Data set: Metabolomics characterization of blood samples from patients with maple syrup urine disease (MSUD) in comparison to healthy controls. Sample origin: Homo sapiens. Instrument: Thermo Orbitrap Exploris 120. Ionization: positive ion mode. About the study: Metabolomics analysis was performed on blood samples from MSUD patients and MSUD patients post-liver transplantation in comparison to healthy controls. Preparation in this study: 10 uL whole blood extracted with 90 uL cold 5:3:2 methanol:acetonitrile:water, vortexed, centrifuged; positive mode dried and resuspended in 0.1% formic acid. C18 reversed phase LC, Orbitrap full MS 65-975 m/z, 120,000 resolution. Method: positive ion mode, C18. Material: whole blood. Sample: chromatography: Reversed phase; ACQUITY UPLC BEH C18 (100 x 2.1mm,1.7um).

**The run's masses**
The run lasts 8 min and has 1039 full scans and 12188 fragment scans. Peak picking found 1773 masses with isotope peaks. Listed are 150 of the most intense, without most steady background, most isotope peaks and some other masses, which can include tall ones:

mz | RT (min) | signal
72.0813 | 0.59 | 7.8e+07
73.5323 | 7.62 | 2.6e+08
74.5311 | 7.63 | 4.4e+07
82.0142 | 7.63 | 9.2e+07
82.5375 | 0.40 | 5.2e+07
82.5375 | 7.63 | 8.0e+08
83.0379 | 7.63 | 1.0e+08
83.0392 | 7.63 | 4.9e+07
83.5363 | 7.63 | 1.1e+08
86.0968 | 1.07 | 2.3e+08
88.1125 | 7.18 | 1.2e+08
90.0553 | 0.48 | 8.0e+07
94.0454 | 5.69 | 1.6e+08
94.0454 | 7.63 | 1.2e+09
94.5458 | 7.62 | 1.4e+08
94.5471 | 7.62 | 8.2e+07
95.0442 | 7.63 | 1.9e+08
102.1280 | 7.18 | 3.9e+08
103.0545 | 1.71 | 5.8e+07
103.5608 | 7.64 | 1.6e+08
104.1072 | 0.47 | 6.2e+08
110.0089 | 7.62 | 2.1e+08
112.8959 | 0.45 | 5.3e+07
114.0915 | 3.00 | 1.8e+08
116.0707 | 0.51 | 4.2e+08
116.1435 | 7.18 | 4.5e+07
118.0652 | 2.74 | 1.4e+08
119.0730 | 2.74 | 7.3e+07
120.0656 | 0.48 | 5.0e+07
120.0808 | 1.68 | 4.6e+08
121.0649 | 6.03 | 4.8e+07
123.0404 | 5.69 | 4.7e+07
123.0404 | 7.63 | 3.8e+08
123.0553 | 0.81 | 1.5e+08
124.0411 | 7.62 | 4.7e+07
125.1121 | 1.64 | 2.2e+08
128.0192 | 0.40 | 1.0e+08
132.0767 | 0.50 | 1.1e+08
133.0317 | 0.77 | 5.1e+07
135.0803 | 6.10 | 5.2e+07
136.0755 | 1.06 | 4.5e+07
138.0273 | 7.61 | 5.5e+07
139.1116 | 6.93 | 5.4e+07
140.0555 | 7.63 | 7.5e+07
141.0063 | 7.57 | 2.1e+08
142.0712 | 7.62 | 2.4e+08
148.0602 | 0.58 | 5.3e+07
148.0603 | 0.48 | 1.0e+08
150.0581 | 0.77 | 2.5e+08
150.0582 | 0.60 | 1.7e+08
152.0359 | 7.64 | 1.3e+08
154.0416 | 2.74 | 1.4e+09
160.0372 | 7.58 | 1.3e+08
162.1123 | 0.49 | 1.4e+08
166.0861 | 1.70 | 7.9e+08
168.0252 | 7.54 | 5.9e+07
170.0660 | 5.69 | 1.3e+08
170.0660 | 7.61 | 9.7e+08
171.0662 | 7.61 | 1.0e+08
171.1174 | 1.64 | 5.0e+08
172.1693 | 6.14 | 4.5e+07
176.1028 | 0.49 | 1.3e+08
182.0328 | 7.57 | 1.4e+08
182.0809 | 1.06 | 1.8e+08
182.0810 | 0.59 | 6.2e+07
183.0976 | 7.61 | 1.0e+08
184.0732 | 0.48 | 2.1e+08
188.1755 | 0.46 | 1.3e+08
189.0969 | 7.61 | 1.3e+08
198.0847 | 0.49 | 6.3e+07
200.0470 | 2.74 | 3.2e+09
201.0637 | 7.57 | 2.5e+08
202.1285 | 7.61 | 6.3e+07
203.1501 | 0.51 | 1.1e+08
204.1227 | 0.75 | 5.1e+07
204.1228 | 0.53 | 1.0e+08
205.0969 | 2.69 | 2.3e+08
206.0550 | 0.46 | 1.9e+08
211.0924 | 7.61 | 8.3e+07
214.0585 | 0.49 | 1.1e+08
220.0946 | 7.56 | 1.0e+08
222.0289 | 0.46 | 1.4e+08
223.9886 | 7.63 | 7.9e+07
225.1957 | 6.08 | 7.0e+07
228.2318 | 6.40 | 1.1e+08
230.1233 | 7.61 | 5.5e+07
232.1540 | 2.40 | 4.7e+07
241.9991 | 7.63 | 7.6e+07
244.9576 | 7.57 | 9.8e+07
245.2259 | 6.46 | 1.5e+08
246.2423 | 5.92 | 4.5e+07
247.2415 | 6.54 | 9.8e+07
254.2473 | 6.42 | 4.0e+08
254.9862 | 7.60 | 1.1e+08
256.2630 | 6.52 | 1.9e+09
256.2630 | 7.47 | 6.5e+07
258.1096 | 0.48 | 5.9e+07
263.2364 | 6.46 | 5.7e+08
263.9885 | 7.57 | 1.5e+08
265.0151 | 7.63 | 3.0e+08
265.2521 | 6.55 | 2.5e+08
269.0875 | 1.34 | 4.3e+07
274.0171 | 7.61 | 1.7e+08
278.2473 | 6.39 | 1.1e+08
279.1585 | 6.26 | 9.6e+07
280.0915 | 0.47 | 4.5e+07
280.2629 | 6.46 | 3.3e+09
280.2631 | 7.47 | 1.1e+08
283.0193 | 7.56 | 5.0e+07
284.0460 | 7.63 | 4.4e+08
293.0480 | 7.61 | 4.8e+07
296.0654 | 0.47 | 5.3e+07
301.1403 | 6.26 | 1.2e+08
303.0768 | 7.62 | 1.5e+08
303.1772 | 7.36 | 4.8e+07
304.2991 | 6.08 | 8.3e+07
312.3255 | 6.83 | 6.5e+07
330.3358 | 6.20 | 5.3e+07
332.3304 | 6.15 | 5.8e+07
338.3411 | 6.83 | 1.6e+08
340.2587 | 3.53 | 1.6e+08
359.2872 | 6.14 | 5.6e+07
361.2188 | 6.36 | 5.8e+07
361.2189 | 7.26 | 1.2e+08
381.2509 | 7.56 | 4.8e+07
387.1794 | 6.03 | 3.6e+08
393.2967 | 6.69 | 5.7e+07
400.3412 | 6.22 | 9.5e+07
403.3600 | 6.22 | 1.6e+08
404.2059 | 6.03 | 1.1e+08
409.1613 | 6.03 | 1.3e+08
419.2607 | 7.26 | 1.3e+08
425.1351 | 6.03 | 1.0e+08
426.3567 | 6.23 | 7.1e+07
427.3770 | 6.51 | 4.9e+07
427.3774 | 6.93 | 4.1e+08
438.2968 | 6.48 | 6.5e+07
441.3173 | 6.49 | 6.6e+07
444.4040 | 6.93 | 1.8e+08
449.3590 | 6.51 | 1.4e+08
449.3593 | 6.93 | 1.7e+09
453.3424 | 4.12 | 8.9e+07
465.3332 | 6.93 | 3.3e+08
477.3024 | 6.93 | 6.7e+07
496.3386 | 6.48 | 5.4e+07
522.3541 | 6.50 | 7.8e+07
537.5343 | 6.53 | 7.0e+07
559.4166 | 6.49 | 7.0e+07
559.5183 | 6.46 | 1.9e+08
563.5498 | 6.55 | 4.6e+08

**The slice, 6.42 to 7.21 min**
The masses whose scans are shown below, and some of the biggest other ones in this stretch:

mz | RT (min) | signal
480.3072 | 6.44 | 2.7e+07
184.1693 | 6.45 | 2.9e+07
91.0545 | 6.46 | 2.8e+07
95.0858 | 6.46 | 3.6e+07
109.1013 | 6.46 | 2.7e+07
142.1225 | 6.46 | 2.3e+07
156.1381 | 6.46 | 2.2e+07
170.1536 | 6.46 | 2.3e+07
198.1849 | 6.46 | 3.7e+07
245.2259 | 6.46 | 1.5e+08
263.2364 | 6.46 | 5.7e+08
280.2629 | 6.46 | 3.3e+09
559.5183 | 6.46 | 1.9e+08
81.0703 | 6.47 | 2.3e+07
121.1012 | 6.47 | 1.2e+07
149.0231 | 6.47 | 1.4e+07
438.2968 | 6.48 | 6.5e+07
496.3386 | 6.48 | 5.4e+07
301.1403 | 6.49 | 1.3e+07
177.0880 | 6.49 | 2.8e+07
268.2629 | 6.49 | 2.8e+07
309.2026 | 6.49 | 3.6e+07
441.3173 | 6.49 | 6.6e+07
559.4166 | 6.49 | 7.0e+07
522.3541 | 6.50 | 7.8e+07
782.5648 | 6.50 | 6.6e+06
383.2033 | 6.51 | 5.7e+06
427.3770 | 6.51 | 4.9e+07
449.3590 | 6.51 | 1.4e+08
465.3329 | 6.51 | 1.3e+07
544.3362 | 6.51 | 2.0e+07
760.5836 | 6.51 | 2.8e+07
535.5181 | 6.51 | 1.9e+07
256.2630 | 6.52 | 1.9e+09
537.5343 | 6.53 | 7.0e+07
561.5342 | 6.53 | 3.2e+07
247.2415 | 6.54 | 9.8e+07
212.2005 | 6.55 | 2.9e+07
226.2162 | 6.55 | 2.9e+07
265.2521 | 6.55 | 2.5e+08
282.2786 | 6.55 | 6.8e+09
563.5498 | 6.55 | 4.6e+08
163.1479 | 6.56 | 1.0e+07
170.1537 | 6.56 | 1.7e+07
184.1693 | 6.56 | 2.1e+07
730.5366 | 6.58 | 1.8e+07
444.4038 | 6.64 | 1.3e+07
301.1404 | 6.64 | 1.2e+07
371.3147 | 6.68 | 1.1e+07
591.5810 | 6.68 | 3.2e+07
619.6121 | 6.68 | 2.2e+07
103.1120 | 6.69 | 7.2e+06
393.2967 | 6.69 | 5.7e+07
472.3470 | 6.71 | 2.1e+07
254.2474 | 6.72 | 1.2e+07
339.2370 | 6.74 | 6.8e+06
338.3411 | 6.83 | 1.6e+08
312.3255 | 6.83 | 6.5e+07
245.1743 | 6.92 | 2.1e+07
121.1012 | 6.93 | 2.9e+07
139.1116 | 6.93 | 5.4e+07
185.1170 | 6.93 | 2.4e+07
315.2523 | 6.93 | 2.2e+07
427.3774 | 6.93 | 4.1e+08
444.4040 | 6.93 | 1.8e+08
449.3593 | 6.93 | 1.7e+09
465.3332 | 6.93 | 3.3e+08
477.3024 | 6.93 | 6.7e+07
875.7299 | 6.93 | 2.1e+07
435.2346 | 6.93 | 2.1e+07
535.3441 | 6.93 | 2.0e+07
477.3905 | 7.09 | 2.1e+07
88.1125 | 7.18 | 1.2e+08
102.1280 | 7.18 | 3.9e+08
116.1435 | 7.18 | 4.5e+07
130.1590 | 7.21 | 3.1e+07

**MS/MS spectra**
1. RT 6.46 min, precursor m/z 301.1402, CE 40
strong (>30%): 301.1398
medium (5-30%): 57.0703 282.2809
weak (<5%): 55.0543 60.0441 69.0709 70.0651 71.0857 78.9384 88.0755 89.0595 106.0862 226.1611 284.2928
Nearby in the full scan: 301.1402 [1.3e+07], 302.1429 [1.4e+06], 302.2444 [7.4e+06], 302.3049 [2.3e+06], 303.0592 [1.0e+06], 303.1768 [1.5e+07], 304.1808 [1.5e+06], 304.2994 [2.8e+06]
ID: Small ions: 106.0862 C4H12NO2+, 89.0595 C4H9O2+, 88.0755 C4H10NO+, 71.0857 C5H11+, 70.0651 C4H8N+, 60.0441 C2H6NO+, 57.0703 C4H9+, 55.0543 C4H7+.

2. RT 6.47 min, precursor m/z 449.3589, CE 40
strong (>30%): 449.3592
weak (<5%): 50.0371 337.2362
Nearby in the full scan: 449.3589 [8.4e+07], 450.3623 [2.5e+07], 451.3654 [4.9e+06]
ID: Likely formula C26H50O4 ([M+Na]+, ion C26H50NaO4+). Likely class: Fatty Acyls.
Annotated peaks:
m/z 449.3592 C26H50NaO4+ precursor
m/z 337.2362 C18H34NaO4+
Candidates for C26H50O4 [M+Na]+, with the chance of each:
bis (2ethylhexyl) sebacate, CCCCC(CC)COC(=O)CCCCCCCCC(=O)OCC(CC)CCCC (16%)
Dioctyl sebacate, CCCCCCCCOC(=O)CCCCCCCCC(=O)OCCCCCCCC (12%)
bis(6-methylheptyl) decanedioate, CC(C)CCCCCOC(=O)CCCCCCCCC(=O)OCCCCCC(C)C (7%)
not listed (65%)

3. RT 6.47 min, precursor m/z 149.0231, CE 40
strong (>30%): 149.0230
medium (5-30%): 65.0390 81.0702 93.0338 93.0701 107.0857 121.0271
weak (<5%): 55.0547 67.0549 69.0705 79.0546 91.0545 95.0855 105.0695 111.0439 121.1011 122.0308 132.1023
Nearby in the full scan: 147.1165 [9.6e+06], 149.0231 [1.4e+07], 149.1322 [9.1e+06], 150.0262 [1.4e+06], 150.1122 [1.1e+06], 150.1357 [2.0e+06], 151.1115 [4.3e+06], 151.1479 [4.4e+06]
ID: The ion is C8H5O3+. Possibly formed in the source.

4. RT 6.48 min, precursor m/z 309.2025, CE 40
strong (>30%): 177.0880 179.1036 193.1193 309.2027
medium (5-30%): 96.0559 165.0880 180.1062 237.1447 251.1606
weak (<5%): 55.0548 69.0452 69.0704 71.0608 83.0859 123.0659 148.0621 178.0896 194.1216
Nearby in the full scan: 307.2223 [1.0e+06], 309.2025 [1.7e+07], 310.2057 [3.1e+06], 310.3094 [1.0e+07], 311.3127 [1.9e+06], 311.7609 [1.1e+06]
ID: Small ions: 96.0559 C4H6N3+. Tentative formulas, best first: C14H25N6O2+ 0.39.

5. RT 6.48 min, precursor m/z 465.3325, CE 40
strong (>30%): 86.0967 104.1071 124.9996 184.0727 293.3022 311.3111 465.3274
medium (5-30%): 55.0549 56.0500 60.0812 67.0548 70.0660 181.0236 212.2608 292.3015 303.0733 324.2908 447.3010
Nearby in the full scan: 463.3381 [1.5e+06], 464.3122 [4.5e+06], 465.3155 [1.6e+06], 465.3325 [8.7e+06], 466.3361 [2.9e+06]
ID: Comes out with scan 2, and the two masses fit one molecule, C26H50O4, as [M+Na]+ there and [M+K]+ here. From this scan alone: Small ions: 104.1071 C5H14NO+, 86.0967 C5H12N+, 67.0548 C5H7+, 60.0812 C3H10N+, 56.0500 C3H6N+, 55.0549 C4H7+.

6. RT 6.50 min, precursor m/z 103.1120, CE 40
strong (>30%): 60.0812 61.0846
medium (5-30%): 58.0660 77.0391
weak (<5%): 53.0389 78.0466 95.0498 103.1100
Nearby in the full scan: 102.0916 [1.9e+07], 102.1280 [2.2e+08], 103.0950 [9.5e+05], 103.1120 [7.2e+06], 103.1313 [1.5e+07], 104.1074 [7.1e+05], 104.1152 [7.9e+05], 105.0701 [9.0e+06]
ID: Small ions: 60.0812 C3H10N+. The spectrum may be mixed.

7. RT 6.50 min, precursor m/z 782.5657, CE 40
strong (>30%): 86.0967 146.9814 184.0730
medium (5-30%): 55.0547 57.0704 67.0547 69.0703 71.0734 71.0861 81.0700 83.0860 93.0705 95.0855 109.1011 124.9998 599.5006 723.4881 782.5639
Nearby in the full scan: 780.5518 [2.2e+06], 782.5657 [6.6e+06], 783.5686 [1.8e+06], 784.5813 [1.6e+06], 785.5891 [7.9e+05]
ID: Likely formula C42H82NO8P ([M+Na]+, ion C42H82NNaO8P+). Likely class: Glycerophospholipids.
Annotated peaks:
m/z 782.5639 C42H82NNaO8P+ precursor
m/z 599.5006 C37H68NaO4+
m/z 146.9814 C2H5NaO4P+
m/z 109.1011 C8H13+
m/z 95.0855 C7H11+
m/z 93.0705 C7H9+
m/z 86.0967 C5H12N+
m/z 83.0860 C6H11+
m/z 81.0700 C6H9+
m/z 71.0861 C5H11+
m/z 69.0703 C5H9+
m/z 67.0547 C5H7+
m/z 57.0704 C4H9+
m/z 55.0547 C4H7+

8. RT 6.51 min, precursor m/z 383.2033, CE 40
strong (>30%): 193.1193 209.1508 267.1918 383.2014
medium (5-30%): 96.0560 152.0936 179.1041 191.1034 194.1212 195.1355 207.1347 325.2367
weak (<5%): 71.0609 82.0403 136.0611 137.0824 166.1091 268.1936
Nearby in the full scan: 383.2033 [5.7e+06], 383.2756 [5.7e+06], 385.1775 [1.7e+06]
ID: Small ions: 152.0936 C6H10N5+, 96.0560 C4H6N3+. The spectrum may be mixed.

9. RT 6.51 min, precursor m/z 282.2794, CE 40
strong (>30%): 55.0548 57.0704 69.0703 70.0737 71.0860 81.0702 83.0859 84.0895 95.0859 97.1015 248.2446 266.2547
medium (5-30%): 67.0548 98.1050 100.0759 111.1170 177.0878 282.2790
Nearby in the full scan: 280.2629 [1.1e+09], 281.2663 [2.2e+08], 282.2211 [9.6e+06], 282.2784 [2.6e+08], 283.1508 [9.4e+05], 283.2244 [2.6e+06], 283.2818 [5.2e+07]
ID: Ion formula probably C18H36NO+. Possibly formed in the source.
Annotated peaks:
m/z 282.2790 C18H36NO+ precursor
m/z 111.1170 C8H15+
m/z 100.0759 C5H10NO+
m/z 97.1015 C7H13+
m/z 95.0859 C7H11+
m/z 83.0859 C6H11+
m/z 81.0702 C6H9+
m/z 71.0860 C5H11+
m/z 69.0703 C5H9+
m/z 67.0548 C5H7+
m/z 57.0704 C4H9+
m/z 55.0548 C4H7+

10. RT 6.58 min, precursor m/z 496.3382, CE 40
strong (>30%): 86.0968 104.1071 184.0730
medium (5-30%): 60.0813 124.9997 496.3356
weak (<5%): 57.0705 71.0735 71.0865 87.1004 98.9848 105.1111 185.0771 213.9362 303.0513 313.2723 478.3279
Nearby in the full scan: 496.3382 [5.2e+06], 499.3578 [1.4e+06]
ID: [M+H]+ of LPC 16:0, C24H50NO7P (rule-based lipid annotation). Branching and the place of the chain on the backbone are not determined.
Annotated peaks:
m/z 496.3356 C24H51NO7P+ precursor
m/z 184.0730 C5H15NO4P+
m/z 124.9997 C2H6O4P+
m/z 104.1071 C5H14NO+
m/z 86.0968 C5H12N+
m/z 60.0813 C3H10N+

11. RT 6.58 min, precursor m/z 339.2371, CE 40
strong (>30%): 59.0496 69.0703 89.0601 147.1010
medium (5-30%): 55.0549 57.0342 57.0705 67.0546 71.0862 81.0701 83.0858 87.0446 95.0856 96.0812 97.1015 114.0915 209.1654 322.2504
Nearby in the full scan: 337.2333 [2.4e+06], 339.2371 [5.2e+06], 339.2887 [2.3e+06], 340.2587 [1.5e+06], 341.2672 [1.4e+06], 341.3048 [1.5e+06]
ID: Likely formula C16H34O7 ([M+H]+, ion C16H35O7+). Likely class: Organooxygen compounds.
Annotated peaks:
m/z 147.1010 C7H15O3+
m/z 97.1015 C7H13+
m/z 95.0856 C7H11+
m/z 89.0601 C4H9O2+
m/z 87.0446 C4H7O2+
m/z 83.0858 C6H11+
m/z 81.0701 C6H9+
m/z 71.0862 C5H11+
m/z 69.0703 C5H9+
m/z 67.0546 C5H7+
m/z 59.0496 C3H7O+
m/z 57.0705 C4H9+
m/z 57.0342 C3H5O+
m/z 55.0549 C4H7+
Candidates for C16H34O7 [M+H]+, with the chance of each:
CC(O)COC(C)COC(C)COC(C)COCCOCCO (9%)
CC(CO)OCC(C)OCC(C)OCC(C)OCCOCCO (in silico) (3%)
not listed (88%)

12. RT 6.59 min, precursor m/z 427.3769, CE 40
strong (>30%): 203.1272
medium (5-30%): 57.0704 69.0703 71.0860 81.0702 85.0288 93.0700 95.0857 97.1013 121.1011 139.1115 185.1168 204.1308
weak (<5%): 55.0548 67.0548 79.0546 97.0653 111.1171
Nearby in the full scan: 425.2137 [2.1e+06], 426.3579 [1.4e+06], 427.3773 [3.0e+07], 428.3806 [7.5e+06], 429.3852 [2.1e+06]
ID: Elutes with scan 2, and the two masses fit one molecule, C26H50O4, as [M+Na]+ there and [M+H]+ here. The ion is then C26H51O4+.
Annotated peaks:
m/z 203.1272 C10H19O4+
m/z 185.1168 C10H17O3+
m/z 139.1115 C9H15O+
m/z 121.1011 C9H13+
m/z 97.1013 C7H13+
m/z 97.0653 C6H9O+
m/z 95.0857 C7H11+
m/z 93.0700 C7H9+
m/z 85.0288 C4H5O2+
m/z 81.0702 C6H9+
m/z 71.0860 C5H11+
m/z 69.0703 C5H9+
m/z 57.0704 C4H9+
Candidates for C26H50O4 [M+H]+, with the chance of each:
bis (2ethylhexyl) sebacate, CCCCC(CC)COC(=O)CCCCCCCCC(=O)OCC(CC)CCCC (11%)
Dioctyl sebacate, CCCCCCCCOC(=O)CCCCCCCCC(=O)OCCCCCCCC (8%)
not listed (81%)

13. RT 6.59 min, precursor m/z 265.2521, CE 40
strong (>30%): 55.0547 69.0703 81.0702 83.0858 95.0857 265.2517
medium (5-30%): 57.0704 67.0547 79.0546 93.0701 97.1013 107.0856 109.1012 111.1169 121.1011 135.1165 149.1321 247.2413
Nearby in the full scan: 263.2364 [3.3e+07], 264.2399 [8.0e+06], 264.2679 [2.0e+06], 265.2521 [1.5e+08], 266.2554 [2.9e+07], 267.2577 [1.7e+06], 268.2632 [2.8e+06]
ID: Elutes with scan 9, and the two masses fit one molecule, C18H32O, as [M+NH4]+ there and [M+H]+ here. So this ion is probably C18H33O+.
Annotated peaks:
m/z 265.2517 C18H33O+ precursor
m/z 247.2413 C18H31+
m/z 149.1321 C11H17+
m/z 135.1165 C10H15+
m/z 121.1011 C9H13+
m/z 111.1169 C8H15+
m/z 109.1012 C8H13+
m/z 107.0856 C8H11+
m/z 97.1013 C7H13+
m/z 95.0857 C7H11+
m/z 93.0701 C7H9+
m/z 83.0858 C6H11+
m/z 81.0702 C6H9+
m/z 79.0546 C6H7+
m/z 69.0703 C5H9+
m/z 67.0547 C5H7+
m/z 57.0704 C4H9+
m/z 55.0547 C4H7+

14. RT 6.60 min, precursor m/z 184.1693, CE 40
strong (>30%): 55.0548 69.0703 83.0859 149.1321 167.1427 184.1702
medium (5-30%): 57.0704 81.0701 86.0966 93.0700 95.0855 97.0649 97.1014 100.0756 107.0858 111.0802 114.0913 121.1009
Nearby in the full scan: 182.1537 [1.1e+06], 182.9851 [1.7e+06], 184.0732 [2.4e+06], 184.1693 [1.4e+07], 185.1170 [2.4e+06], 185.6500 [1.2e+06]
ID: The ion is C11H22NO+.
Annotated peaks:
m/z 184.1702 C11H22NO+ precursor
m/z 167.1427 C11H19O+
m/z 149.1321 C11H17+
m/z 121.1009 C9H13+
m/z 114.0913 C6H12NO+
m/z 111.0802 C7H11O+
m/z 107.0858 C8H11+
m/z 100.0756 C5H10NO+
m/z 97.1014 C7H13+
m/z 97.0649 C6H9O+
m/z 95.0855 C7H11+
m/z 93.0700 C7H9+
m/z 86.0966 C5H12N+
m/z 83.0859 C6H11+
m/z 81.0701 C6H9+
m/z 69.0703 C5H9+
m/z 57.0704 C4H9+
m/z 55.0548 C4H7+
Candidates for C11H23NO2 [M+H-H2O]+, with the chance of each:
3-hydroxyundecanamide, CCCCCCCCC(O)CC(N)=O (23%)
not listed (77%)

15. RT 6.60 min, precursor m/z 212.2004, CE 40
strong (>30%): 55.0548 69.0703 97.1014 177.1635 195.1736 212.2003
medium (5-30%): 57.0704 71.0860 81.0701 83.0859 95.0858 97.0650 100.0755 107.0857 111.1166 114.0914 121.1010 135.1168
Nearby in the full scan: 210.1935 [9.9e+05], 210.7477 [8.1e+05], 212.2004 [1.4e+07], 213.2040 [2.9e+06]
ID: The ion is C13H26NO+.
Annotated peaks:
m/z 212.2003 C13H26NO+ precursor
m/z 195.1736 C13H23O+
m/z 177.1635 C13H21+
m/z 135.1168 C10H15+
m/z 114.0914 C6H12NO+
m/z 111.1166 C8H15+
m/z 107.0857 C8H11+
m/z 100.0755 C5H10NO+
m/z 97.1014 C7H13+
m/z 97.0650 C6H9O+
m/z 95.0858 C7H11+
m/z 83.0859 C6H11+
m/z 81.0701 C6H9+
m/z 71.0860 C5H11+
m/z 69.0703 C5H9+
m/z 57.0704 C4H9+
m/z 55.0548 C4H7+

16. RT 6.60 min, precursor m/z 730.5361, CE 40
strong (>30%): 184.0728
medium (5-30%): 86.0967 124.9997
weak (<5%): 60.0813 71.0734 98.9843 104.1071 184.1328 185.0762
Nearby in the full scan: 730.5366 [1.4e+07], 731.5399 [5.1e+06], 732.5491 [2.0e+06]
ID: Fragments are those of a phosphatidylcholine. Mass fits PC 32:2, C40H76NO8P, as [M+H]+.
Annotated peaks:
m/z 184.0728 C5H15NO4P+
m/z 124.9997 C2H6O4P+
m/z 86.0967 C5H12N+
m/z 60.0813 C3H10N+

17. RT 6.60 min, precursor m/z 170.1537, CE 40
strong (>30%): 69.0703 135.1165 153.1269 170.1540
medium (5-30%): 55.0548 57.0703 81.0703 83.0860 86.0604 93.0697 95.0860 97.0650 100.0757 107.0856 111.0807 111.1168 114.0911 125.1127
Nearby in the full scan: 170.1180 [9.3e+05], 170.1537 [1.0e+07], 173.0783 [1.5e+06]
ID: The ion is C10H20NO+.
Annotated peaks:
m/z 170.1540 C10H20NO+ precursor
m/z 153.1269 C10H17O+
m/z 135.1165 C10H15+
m/z 114.0911 C6H12NO+
m/z 111.1168 C8H15+
m/z 111.0807 C7H11O+
m/z 107.0856 C8H11+
m/z 100.0757 C5H10NO+
m/z 97.0650 C6H9O+
m/z 95.0860 C7H11+
m/z 93.0697 C7H9+
m/z 86.0604 C4H8NO+
m/z 83.0860 C6H11+
m/z 81.0703 C6H9+
m/z 69.0703 C5H9+
m/z 57.0703 C4H9+
m/z 55.0548 C4H7+

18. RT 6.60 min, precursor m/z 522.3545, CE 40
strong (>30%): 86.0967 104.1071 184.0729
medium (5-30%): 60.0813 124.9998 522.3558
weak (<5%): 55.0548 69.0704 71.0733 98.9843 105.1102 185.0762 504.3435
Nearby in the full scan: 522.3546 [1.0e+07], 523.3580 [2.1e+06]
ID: [M+H]+ of LPC 18:1, C26H52NO7P (rule-based lipid annotation).
Annotated peaks:
m/z 522.3558 C26H53NO7P+ precursor
m/z 184.0729 C5H15NO4P+
m/z 124.9998 C2H6O4P+
m/z 104.1071 C5H14NO+
m/z 86.0967 C5H12N+
m/z 60.0813 C3H10N+

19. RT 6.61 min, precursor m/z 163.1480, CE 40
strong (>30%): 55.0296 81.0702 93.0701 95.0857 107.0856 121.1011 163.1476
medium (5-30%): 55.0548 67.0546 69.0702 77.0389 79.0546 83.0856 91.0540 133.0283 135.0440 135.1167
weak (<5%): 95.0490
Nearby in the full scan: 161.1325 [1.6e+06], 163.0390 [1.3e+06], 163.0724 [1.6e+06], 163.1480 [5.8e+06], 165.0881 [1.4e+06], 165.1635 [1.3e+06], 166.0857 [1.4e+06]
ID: The ion is C12H19+.
Annotated peaks:
m/z 163.1476 C12H19+ precursor
m/z 135.1167 C10H15+
m/z 121.1011 C9H13+
m/z 107.0856 C8H11+
m/z 95.0857 C7H11+
m/z 93.0701 C7H9+
m/z 91.0540 C7H7+
m/z 83.0856 C6H11+
m/z 81.0702 C6H9+
m/z 79.0546 C6H7+
m/z 77.0389 C6H5+
m/z 69.0702 C5H9+
m/z 67.0546 C5H7+
m/z 55.0548 C4H7+

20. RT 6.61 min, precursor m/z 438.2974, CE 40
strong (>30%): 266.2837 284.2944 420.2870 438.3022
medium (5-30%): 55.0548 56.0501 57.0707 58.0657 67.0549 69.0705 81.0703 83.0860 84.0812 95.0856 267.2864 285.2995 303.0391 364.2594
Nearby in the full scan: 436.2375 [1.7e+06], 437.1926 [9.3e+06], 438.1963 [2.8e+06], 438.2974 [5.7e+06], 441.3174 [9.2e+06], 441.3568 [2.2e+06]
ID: Level 3: C21H44NO6P | [M+H]+ | LPE O-16:1 or isomer. Belongs to ether lysophosphatidylethanolamine.
Annotated peaks:
m/z 438.3022 C21H45NO6P+ precursor
m/z 420.2870 C21H43NO5P+
m/z 284.2944 C18H38NO+
m/z 266.2837 C18H36N+
m/z 95.0856 C7H11+
m/z 84.0812 C5H10N+
m/z 83.0860 C6H11+
m/z 81.0703 C6H9+

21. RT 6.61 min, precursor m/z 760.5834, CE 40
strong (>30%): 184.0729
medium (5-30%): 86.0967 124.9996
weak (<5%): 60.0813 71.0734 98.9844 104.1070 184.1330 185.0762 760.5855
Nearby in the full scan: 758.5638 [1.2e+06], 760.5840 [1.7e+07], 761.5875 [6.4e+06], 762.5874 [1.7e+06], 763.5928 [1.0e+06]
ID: Comes out with scan 7, and together they fit one molecule, C42H82NO8P, as [M+Na]+ there and [M+H]+ here. phosphatidylcholine; PC 34:1; C42H82NO8P; [M+H]+.
Annotated peaks:
m/z 760.5855 C42H83NO8P+ precursor
m/z 184.0729 C5H15NO4P+
m/z 124.9996 C2H6O4P+
m/z 86.0967 C5H12N+
m/z 60.0813 C3H10N+

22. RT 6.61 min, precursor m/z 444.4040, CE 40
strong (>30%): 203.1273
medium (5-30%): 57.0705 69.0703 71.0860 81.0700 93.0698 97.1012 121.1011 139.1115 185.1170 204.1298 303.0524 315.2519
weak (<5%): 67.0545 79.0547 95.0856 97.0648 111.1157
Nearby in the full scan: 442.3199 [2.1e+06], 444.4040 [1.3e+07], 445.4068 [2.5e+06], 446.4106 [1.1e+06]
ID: Likely formula C26H50O4 ([M+NH4]+, ion C26H54NO4+). Likely class: Fatty Acyls.
Annotated peaks:
m/z 203.1273 C10H19O4+
m/z 185.1170 C10H17O3+
m/z 139.1115 C9H15O+
m/z 121.1011 C9H13+
m/z 97.1012 C7H13+
m/z 95.0856 C7H11+
m/z 93.0698 C7H9+
m/z 81.0700 C6H9+
m/z 71.0860 C5H11+
m/z 69.0703 C5H9+
m/z 57.0705 C4H9+
Candidates for C26H50O4 [M+NH4]+, with the chance of each:
bis (2ethylhexyl) sebacate, CCCCC(CC)COC(=O)CCCCCCCCC(=O)OCC(CC)CCCC (22%)
Dioctyl sebacate, CCCCCCCCOC(=O)CCCCCCCCC(=O)OCCCCCCCC (8%)
not listed (70%)

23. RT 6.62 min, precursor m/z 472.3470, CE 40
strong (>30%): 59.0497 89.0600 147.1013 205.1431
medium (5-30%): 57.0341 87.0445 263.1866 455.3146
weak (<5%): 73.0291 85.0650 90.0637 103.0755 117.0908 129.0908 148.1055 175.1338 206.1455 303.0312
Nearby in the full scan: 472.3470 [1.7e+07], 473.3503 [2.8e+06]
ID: Likely formula C22H46O9 ([M+NH4]+, ion C22H50NO9+). Likely class: Organooxygen compounds.
Annotated peaks:
m/z 205.1431 C10H21O4+
m/z 147.1013 C7H15O3+
m/z 89.0600 C4H9O2+
m/z 87.0445 C4H7O2+
m/z 59.0497 C3H7O+
m/z 57.0341 C3H5O+

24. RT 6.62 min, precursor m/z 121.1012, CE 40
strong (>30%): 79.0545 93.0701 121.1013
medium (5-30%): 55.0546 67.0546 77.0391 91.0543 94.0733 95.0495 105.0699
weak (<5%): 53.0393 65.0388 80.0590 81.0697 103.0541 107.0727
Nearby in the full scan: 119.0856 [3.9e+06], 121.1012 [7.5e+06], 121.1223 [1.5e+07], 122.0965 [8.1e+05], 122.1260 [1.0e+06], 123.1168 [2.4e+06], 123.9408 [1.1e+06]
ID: The ion is C9H13+.
Annotated peaks:
m/z 121.1013 C9H13+ precursor
m/z 105.0699 C8H9+
m/z 93.0701 C7H9+
m/z 91.0543 C7H7+
m/z 79.0545 C6H7+
m/z 77.0391 C6H5+
m/z 67.0546 C5H7+
m/z 65.0388 C5H5+
m/z 55.0546 C4H7+
Candidates for C9H14O [M+H-H2O]+, with the chance of each:
cyclonona-2,6-dien-1-ol, OC1C=CCCC=CCC1 (6%)
nona-3,5,7-trien-2-ol, CC=CC=CC=CC(C)O (3%)
not listed (91%)

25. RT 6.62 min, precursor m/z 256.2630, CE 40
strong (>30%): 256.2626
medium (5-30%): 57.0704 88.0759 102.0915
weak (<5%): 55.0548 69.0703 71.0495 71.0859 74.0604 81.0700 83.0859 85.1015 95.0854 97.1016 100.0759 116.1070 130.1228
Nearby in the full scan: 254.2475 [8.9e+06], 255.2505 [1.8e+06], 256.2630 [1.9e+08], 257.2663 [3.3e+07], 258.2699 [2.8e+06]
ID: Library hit: Palmitamide; C16H33NO; [M+H]+; CCCCCCCCCCCCCCCC(N)=O. Shorthand FA 16:0 amide. Chain isomers are possible. Compound class: Lipids and lipid-like molecules > Fatty Acyls.
Annotated peaks:
m/z 256.2626 C16H34NO+ precursor
m/z 130.1228 C7H16NO+
m/z 116.1070 C6H14NO+
m/z 102.0915 C5H12NO+
m/z 100.0759 C5H10NO+
m/z 97.1016 C7H13+
m/z 95.0854 C7H11+
m/z 88.0759 C4H10NO+
m/z 85.1015 C6H13+
m/z 83.0859 C6H11+
m/z 81.0700 C6H9+
m/z 74.0604 C3H8NO+
m/z 71.0859 C5H11+
m/z 71.0495 C4H7O+
m/z 69.0703 C5H9+
m/z 57.0704 C4H9+
m/z 55.0548 C4H7+

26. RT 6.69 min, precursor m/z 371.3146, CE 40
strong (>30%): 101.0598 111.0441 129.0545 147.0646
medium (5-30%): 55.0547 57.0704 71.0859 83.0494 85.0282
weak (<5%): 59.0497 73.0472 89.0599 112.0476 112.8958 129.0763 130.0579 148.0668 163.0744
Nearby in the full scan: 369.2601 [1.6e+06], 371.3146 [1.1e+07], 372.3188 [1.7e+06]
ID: Neutral formula C22H42O4 ([M+H]+); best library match Di(2-ethylhexyl) adipate, SMILES CCCCC(CC)COC(=O)CCCCC(=O)OCC(CC)CCCC. (Lipids and lipid-like molecules > Fatty Acyls).
Annotated peaks:
m/z 147.0646 C6H11O4+
m/z 129.0545 C6H9O3+
m/z 111.0441 C6H7O2+
m/z 101.0598 C5H9O2+
m/z 83.0494 C5H7O+
m/z 71.0859 C5H11+
m/z 57.0704 C4H9+ from *CCCC
m/z 55.0547 C4H7+

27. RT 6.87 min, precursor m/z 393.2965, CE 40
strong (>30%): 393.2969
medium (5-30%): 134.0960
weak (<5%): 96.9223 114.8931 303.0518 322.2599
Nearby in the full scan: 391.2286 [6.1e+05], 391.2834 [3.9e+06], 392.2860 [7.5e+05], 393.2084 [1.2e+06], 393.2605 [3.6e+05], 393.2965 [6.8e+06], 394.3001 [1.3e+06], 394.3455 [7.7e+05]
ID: Elutes with scan 26, and together they fit one molecule, C22H42O4, as [M+H]+ there and [M+Na]+ here. That would make the ion C22H42NaO4+.

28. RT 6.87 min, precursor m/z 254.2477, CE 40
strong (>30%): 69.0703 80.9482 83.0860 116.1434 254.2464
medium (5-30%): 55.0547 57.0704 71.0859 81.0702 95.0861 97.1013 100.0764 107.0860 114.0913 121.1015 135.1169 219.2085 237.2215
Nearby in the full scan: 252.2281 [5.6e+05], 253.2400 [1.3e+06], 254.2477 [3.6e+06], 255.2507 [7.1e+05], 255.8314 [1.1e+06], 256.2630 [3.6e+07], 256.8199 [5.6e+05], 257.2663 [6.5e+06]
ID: Losses from the precursor: NH3 to 237.2215. Small ions: 116.1434 C7H18N+, 114.0913 C6H12NO+, 100.0764 C5H10NO+, 97.1013 C7H13+, 95.0861 C7H11+, 83.0860 C6H11+, 81.0702 C6H9+, 71.0859 C5H11+, 69.0703 C5H9+, 57.0704 C4H9+, 55.0547 C4H7+.

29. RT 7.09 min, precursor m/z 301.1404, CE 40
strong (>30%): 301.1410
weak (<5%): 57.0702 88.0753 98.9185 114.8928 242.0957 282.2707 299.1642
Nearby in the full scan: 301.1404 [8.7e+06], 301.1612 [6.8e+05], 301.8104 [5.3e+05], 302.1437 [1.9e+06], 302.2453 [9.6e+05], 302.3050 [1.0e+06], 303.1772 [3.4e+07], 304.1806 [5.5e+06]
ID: Ion formula probably C16H22NaO4+.

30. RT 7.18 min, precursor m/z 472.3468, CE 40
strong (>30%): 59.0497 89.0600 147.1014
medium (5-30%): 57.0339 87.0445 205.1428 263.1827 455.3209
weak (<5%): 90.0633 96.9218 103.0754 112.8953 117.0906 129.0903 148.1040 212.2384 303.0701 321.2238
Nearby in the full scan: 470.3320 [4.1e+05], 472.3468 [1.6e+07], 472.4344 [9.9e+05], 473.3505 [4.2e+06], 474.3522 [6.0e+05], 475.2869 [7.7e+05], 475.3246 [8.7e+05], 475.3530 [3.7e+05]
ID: Likely formula C22H46O9 ([M+NH4]+, ion C22H50NO9+). Likely class: Organooxygen compounds.
Annotated peaks:
m/z 455.3209 C22H47O9+
m/z 205.1428 C10H21O4+
m/z 147.1014 C7H15O3+
m/z 117.0906 C6H13O2+
m/z 103.0754 C5H11O2+
m/z 89.0600 C4H9O2+
m/z 87.0445 C4H7O2+
m/z 59.0497 C3H7O+
m/z 57.0339 C3H5O+

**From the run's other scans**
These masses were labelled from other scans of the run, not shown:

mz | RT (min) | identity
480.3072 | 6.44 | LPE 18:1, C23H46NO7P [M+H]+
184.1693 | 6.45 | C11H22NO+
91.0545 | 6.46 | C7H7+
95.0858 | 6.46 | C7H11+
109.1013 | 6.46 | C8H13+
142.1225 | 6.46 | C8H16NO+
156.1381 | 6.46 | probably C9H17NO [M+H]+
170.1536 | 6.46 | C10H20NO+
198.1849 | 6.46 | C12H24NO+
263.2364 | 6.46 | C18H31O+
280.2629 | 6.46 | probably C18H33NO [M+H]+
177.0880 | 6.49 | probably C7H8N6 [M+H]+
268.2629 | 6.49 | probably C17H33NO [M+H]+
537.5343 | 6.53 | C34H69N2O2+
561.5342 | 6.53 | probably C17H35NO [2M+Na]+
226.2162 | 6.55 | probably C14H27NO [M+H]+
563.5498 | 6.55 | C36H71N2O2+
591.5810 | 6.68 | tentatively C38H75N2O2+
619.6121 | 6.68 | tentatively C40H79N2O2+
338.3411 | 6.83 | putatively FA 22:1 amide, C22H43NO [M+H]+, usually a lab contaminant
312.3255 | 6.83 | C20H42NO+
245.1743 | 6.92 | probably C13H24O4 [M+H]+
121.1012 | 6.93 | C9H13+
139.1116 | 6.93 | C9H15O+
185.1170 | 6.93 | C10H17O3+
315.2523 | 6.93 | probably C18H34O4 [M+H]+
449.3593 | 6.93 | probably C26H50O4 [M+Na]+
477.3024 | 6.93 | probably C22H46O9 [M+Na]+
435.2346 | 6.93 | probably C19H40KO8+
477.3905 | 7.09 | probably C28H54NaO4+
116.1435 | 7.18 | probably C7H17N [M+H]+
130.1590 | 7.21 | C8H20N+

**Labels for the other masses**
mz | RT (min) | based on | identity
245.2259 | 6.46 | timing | probably [M+H-H2O]+ of the molecule that gives 263.2364 (C18H30O)
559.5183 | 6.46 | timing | probably [2M+H]+ of the molecule that gives 280.2629 (C18H33NO)
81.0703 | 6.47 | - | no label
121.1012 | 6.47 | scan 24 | C9H13+
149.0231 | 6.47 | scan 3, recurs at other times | probably C8H5O3+ (perhaps background, or a peak's tail)
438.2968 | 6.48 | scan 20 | tentatively LPE O-16:1 or an isomer, C21H44NO6P [M+H]+
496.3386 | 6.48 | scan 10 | LPC 16:0, C24H50NO7P [M+H]+
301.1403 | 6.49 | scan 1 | no label
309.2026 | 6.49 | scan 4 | no label
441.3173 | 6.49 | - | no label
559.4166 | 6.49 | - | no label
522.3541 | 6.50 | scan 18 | LPC 18:1, C26H52NO7P [M+H]+
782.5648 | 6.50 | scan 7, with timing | probably [M+Na]+ of the molecule that gives 760.5836 (PC 34:1)
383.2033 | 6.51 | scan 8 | no label
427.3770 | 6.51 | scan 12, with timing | probably [M+H]+ of the molecule that gives 449.3590 (C26H50O4)
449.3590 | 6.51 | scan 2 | probably C26H50O4 [M+Na]+
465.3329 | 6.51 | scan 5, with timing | probably [M+K]+ of the molecule that gives 449.3590 (C26H50O4)
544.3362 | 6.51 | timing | probably [M+Na]+ of the molecule that gives 522.3541 (LPC 18:1)
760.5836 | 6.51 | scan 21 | PC 34:1, C42H82NO8P [M+H]+
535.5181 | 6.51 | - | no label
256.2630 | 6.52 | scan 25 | putatively Palmitamide or an isomer, C16H33NO [M+H]+, usually a lab contaminant
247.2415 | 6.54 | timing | probably [M+H-H2O]+ of the molecule that gives 282.2786 (tentatively C18H32O)
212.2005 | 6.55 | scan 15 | C13H26NO+
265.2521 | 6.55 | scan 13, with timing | probably [M+H]+ of the molecule that gives 282.2786 (tentatively C18H32O)
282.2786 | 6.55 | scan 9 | tentatively C18H36NO+, which with 265.2521 and 247.2415 fits [M+NH4]+ of C18H32O
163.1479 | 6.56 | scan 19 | C12H19+
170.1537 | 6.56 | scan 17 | C10H20NO+
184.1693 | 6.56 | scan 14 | C11H22NO+
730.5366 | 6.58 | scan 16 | PC 32:2, C40H76NO8P [M+H]+
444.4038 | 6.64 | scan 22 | probably C26H50O4 [M+NH4]+
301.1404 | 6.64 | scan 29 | tentatively C16H22NaO4+
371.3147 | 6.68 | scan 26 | putatively Di(2-ethylhexyl) adipate, C22H42O4 [M+H]+, usually a lab contaminant
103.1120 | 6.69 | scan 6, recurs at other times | no label (perhaps background, or a peak's tail)
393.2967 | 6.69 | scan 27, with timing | probably [M+Na]+ of the molecule that gives 371.3147 (putatively Di(2-ethylhexyl) adipate), usually a lab contaminant
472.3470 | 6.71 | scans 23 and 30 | probably C22H46O9 [M+NH4]+
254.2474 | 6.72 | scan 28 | no label
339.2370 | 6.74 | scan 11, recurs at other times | probably C16H34O7 [M+H]+ (perhaps background, or a peak's tail)
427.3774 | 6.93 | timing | probably [M+H]+ of the molecule that gives 449.3593 (C26H50O4)
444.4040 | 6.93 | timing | probably [M+NH4]+ of the molecule that gives 449.3593 (C26H50O4)
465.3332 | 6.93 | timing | probably [M+K]+ of the molecule that gives 449.3593 (C26H50O4)
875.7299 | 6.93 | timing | probably [2M+Na]+ of the molecule that gives 449.3593 (C26H50O4)
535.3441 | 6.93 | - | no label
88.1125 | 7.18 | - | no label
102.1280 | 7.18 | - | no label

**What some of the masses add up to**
- At 6.46 min, 2 masses probably come from one molecule, C18H33NO: 280.2629 [M+H]+ and 559.5183 [2M+H]+.
- At 6.46 min, 2 masses probably come from one molecule, C18H30O: 263.2364 [M+H]+ and 245.2259 [M+H-H2O]+.
- At 6.50 min, 2 masses probably come from one molecule, LPC 18:1 (C26H52NO7P): 522.3541 [M+H]+ and 544.3362 [M+Na]+.
- At 6.51 min, 2 masses probably come from one molecule, PC 34:1 (C42H82NO8P): 760.5836 [M+H]+ and 782.5648 [M+Na]+.
- At 6.51 min, 3 masses probably come from one molecule, C26H50O4: 449.3590 [M+Na]+, 427.3770 [M+H]+ and 465.3329 [M+K]+.
- At 6.55 min, 3 masses probably come from one molecule, C18H32O: 282.2786 [M+NH4]+, 265.2521 [M+H]+ and 247.2415 [M+H-H2O]+.
- At 6.68 min, 2 masses probably come from one molecule, putatively Di(2-ethylhexyl) adipate (C22H42O4), usually a lab contaminant: 371.3147 [M+H]+ and 393.2967 [M+Na]+.
- At 6.93 min, 5 masses probably come from one molecule, C26H50O4: 449.3593 [M+Na]+, 427.3774 [M+H]+, 444.4040 [M+NH4]+, 465.3332 [M+K]+ and 875.7299 [2M+Na]+.